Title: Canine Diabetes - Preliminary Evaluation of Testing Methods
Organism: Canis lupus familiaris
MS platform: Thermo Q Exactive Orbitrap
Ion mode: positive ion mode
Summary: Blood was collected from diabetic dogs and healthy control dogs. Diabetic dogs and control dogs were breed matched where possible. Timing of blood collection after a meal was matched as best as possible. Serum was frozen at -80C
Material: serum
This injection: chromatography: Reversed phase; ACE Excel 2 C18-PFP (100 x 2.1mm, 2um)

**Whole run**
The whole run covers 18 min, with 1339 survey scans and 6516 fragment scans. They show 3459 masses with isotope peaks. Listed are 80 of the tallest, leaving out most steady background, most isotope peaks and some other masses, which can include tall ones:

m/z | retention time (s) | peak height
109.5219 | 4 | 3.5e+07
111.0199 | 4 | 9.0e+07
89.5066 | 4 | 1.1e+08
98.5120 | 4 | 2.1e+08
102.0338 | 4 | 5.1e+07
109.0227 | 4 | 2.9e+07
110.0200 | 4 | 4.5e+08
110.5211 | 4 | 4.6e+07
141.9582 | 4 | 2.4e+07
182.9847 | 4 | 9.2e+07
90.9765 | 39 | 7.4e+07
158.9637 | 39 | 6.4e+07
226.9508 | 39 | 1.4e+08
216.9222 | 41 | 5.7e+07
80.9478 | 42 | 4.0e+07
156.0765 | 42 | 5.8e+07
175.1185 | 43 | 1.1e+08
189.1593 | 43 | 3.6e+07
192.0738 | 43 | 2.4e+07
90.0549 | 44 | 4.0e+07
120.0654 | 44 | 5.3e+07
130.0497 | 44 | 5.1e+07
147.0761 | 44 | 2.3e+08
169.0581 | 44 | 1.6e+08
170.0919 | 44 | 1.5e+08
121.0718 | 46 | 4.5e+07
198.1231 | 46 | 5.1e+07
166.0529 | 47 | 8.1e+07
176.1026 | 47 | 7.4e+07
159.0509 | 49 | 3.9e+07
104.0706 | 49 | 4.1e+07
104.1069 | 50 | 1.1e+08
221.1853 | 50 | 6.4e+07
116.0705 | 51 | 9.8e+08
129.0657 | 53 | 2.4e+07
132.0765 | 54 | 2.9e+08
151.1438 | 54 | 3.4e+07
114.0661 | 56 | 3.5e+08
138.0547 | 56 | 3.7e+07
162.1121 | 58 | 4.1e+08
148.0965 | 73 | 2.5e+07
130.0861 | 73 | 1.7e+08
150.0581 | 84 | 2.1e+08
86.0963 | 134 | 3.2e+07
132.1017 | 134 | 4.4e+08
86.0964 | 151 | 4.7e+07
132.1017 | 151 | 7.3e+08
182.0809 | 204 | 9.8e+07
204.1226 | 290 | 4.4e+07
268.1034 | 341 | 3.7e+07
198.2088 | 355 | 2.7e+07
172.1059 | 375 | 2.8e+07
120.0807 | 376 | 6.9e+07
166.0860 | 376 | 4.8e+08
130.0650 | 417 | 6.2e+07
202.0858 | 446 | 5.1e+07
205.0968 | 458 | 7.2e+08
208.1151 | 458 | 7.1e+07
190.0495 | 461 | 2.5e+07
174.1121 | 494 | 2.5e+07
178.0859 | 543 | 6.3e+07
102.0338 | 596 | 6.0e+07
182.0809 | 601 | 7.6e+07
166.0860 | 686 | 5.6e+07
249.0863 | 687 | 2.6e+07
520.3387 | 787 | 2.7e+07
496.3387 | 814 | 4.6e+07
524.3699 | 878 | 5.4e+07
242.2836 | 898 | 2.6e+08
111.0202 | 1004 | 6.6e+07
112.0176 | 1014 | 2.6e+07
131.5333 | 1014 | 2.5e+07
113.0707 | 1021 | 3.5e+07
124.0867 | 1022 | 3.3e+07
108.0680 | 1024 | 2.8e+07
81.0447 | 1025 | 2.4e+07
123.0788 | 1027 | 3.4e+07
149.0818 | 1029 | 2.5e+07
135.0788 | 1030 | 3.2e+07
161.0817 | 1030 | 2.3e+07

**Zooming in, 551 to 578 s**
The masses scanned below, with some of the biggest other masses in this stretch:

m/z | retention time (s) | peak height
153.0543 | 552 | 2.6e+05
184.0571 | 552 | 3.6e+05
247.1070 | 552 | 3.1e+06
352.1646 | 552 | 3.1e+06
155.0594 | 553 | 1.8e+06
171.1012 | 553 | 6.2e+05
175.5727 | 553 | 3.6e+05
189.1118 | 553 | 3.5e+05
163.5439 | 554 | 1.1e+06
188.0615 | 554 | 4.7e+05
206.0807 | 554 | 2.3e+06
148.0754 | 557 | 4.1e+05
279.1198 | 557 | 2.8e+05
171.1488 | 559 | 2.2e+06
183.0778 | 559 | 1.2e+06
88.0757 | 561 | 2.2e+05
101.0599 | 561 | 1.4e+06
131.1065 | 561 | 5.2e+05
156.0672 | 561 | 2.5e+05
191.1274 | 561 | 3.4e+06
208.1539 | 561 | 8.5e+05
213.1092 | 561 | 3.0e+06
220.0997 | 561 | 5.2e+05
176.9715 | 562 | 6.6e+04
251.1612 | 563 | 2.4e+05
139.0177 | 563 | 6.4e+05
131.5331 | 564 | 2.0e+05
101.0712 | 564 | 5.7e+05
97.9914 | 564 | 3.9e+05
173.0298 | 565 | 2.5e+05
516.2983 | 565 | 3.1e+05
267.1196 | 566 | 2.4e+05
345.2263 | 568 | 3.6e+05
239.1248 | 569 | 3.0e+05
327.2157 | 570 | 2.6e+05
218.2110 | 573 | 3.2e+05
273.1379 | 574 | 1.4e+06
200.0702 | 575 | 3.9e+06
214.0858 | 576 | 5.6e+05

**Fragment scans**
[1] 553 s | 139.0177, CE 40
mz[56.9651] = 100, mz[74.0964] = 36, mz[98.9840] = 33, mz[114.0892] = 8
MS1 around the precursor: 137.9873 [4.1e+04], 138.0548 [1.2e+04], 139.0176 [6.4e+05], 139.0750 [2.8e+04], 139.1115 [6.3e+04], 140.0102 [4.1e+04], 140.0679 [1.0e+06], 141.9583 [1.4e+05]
Reads as inorganic or metal-containing ion.

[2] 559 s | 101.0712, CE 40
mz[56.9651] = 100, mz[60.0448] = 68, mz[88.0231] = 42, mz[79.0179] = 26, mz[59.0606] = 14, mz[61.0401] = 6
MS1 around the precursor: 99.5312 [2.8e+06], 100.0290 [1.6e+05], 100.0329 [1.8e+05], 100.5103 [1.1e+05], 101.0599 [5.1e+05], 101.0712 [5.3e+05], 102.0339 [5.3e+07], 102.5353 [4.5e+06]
Best ion formula, uncertain: C4H9N2O+. This ion alone may not settle the call. Much of the strong signal is not assigned to this ion. The spectrum may be mixed.

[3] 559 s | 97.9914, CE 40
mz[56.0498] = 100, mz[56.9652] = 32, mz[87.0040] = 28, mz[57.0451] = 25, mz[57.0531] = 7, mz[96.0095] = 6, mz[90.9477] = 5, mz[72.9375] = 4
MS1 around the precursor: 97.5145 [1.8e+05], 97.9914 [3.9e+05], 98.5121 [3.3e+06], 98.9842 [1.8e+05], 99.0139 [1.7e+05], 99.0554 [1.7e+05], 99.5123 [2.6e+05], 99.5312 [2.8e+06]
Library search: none. No confident formula. The spectrum may be mixed.

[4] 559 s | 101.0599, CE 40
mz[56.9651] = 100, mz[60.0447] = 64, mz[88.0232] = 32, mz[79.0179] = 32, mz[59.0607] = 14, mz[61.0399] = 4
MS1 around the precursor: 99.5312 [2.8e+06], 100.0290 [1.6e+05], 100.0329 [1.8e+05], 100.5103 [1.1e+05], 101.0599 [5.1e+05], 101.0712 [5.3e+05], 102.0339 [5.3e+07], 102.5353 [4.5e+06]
Composition C5H9O2+; not identified further. Possibly formed in the source. Much of the strong signal is not assigned to this ion. The spectrum may be mixed.

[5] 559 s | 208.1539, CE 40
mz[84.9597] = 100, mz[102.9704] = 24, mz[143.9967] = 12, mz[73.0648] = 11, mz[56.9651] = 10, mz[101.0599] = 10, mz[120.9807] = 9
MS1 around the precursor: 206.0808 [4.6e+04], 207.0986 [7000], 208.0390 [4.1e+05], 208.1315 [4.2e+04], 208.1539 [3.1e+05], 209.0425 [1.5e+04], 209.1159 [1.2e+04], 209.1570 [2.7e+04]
Composition C9H22NO4+; not identified further. A better scan would help confirm this. Much of the strong signal is not assigned to this ion. The spectrum may be mixed.

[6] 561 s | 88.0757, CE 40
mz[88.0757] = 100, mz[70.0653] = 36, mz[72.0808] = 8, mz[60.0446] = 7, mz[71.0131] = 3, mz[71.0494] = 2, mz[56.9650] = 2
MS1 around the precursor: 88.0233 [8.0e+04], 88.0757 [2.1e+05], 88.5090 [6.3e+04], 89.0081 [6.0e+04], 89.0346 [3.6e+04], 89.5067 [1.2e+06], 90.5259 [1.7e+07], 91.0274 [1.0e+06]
C4H10NO+; most likely C4H9NO as [M+H]+. No structure assigned.
Peaks: 60.0446: C2H6NO+ (C2H4 lost) | 70.0653: C4H8N+ (H2O lost) | 71.0494: C4H7O+ (NH3 lost) | 88.0757: precursor
Candidates for C4H9NO [M+H]+, with the chance of each: 43% N-ethylacetamide, CCNC(C)=O | 6% 3-methylazetidin-2-ol, CC1CNC1O | 6% 1-methylazetidin-2-ol, CN1CCC1O | 4% 2-methylazetidin-2-ol, CC1(O)CCN1 | 41% none of these

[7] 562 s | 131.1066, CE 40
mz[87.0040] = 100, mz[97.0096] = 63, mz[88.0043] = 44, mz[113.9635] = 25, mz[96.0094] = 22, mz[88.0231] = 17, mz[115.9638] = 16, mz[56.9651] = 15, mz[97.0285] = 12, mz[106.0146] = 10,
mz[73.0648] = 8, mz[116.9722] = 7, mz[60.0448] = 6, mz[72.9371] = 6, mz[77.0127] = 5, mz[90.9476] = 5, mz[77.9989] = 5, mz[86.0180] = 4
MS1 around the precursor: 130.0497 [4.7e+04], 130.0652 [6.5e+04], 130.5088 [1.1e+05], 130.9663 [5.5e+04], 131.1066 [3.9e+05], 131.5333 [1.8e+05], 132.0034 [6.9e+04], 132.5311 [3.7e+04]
Composition C7H15O2+; not identified further. This ion alone may not settle the call. Much of the strong signal is not assigned to this ion. The spectrum may be mixed.

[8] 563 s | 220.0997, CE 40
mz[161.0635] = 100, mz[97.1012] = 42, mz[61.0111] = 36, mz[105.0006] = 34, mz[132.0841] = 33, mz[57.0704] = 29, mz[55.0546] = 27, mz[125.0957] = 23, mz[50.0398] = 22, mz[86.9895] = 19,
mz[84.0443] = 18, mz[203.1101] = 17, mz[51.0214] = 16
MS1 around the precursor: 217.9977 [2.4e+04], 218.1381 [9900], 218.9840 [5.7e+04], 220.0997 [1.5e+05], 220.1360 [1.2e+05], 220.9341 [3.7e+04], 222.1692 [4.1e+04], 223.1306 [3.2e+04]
[M+H]+ of C9H17NO3S; best candidate, uncertain: 2-acetamido-3-butylsulfanylpropanoic acid, CCCCSCC(NC(C)=O)C(=O)O. Likely class: Carboxylic acids and derivatives.
Peaks: 55.0546: C4H7+ (C5H11NO3S lost) | 57.0704: C4H9+ (C5H9NO3S lost) | 61.0111: C2H5S+ (C7H13NO3 lost) | 84.0443: C4H6NO+ (C5H12O2S lost) | 86.9895: C3H3OS+ (C6H15NO2 lost) | 97.1012: C7H13+ (C2H5NO3S lost) | 105.0006: C3H5O2S+ (C6H13NO lost) | 125.0957: C8H13O+ (CH5NO2S lost) | 132.0841: C6H14NS+ (C3H4O3 lost) | 161.0635: C7H13O2S+ (C2H5NO lost)
Candidates for C9H17NO3S [M+H]+, with the chance of each: 70% 2-acetamido-3-butylsulfanylpropanoic acid, CCCCSCC(NC(C)=O)C(=O)O | 30% none of these

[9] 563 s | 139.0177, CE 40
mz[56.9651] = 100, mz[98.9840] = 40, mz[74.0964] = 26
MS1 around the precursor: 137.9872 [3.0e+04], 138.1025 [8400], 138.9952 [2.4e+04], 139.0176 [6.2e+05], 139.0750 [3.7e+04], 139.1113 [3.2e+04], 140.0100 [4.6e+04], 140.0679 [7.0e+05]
Reads as inorganic or metal-containing ion.

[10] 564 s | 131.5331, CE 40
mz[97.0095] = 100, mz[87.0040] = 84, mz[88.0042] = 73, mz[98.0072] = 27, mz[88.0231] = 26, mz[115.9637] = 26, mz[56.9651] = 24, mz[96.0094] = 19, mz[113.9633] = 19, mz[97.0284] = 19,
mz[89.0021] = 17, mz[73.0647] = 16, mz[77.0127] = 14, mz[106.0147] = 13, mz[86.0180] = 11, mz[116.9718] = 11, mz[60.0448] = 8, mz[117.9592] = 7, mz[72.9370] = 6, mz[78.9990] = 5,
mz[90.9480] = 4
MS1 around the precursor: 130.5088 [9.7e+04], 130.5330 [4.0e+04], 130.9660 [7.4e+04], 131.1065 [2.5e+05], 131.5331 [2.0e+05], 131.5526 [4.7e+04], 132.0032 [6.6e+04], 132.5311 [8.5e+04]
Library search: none. No confident formula. The spectrum may be mixed.

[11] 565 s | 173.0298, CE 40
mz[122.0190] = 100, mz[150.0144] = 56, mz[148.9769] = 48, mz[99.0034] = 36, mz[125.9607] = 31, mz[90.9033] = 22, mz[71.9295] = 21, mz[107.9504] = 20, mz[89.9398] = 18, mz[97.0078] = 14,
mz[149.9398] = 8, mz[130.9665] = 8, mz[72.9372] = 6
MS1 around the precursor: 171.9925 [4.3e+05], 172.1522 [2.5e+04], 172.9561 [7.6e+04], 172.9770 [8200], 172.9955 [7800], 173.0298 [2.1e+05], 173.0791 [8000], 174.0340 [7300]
Reads as inorganic or metal-containing ion. A better scan would help confirm this.

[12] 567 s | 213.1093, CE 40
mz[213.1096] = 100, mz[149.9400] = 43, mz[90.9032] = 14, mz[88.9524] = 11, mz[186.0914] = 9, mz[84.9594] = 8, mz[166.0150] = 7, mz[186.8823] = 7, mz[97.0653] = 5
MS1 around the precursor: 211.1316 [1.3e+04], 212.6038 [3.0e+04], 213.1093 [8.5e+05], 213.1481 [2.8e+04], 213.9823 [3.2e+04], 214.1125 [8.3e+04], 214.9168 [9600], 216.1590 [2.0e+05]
Elutes with scan 5, and the two masses fit one molecule, C9H18O4, as [M+NH4]+ there and [M+Na]+ here. From this scan alone: Reads as inorganic or metal-containing ion.

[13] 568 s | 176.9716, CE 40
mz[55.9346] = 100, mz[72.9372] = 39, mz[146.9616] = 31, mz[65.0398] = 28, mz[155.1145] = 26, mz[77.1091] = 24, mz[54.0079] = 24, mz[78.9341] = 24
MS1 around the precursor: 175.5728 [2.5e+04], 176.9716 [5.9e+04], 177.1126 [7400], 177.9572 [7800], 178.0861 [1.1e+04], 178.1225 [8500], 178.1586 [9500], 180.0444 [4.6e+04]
Reads as inorganic or metal-containing ion. A better scan would help confirm this.

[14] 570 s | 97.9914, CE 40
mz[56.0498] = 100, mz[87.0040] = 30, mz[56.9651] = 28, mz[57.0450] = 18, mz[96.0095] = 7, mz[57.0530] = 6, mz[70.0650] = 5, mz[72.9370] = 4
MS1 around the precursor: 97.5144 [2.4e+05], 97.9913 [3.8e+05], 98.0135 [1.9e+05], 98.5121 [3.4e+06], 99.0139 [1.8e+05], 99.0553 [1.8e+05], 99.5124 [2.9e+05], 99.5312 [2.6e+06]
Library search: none. No confident formula. The spectrum may be mixed.

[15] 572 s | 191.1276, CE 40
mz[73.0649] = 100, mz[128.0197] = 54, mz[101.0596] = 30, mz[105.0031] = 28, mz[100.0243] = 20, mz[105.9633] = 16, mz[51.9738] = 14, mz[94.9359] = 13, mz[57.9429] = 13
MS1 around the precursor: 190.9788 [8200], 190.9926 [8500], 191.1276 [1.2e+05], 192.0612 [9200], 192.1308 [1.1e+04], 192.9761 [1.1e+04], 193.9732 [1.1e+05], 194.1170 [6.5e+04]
This mass peaks at the same time as that of scan 5, and together they fit one molecule, C9H18O4, as [M+NH4]+ there and [M+H]+ here. That would make the ion C9H19O4+.

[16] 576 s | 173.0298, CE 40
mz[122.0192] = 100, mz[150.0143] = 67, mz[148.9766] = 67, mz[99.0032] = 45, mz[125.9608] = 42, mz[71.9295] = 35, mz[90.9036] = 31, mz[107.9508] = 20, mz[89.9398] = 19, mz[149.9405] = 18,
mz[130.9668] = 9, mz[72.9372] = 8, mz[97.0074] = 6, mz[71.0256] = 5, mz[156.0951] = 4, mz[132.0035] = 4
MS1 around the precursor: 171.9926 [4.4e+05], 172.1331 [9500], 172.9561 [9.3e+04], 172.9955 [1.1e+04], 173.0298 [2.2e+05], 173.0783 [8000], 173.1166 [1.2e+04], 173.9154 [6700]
Reads as inorganic or metal-containing ion. A better scan would help confirm this.

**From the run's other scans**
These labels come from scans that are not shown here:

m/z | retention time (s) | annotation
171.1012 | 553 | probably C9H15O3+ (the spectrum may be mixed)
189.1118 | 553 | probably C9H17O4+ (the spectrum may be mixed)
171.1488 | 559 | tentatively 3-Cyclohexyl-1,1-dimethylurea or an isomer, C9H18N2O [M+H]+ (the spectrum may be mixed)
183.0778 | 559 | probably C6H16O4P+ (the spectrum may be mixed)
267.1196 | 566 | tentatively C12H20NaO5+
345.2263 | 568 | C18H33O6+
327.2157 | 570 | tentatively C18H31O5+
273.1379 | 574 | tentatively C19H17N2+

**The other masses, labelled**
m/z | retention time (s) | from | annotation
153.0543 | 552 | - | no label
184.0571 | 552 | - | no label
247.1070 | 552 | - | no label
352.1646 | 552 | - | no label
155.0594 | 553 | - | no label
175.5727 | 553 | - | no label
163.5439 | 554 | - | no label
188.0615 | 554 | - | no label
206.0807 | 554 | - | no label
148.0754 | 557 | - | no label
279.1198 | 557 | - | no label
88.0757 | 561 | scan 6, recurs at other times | probably C4H9NO [M+H]+ (perhaps background, or a peak's tail)
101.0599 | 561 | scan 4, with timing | C5H9O2+, probably an in-source fragment of the molecule that gives 191.1274 (C9H18O4)
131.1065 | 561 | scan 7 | probably C7H15O2+ (the spectrum may be mixed)
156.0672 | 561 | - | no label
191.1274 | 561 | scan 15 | probably C9H18O4 [M+H]+ (the spectrum may be mixed)
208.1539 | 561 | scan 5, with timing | probably [M+NH4]+ of the molecule that gives 191.1274 (C9H18O4)
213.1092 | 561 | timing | probably [M+Na]+ of the molecule that gives 191.1274 (C9H18O4)
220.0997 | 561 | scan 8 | tentatively 2-acetamido-3-butylsulfanylpropanoic acid, C9H17NO3S [M+H]+
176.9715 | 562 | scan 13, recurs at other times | probably an inorganic or metal-containing ion (perhaps background, or a peak's tail)
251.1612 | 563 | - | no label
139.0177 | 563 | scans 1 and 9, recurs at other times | probably an inorganic or metal-containing ion (perhaps background, or a peak's tail)
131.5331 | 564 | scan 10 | no label
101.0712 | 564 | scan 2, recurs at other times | tentatively C4H9N2O+ (the spectrum may be mixed) (perhaps background, or a peak's tail)
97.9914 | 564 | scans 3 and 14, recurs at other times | no label (perhaps background, or a peak's tail)
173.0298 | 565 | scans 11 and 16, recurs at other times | probably an inorganic or metal-containing ion (perhaps background, or a peak's tail)
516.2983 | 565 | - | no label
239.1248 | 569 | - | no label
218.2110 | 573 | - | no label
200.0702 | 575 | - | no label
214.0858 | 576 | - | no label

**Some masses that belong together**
- At 561 s, 4 masses probably come from one molecule, C9H18O4: 191.1274 [M+H]+, 213.1092 [M+Na]+, 208.1539 [M+NH4]+ and 101.0599 fragment.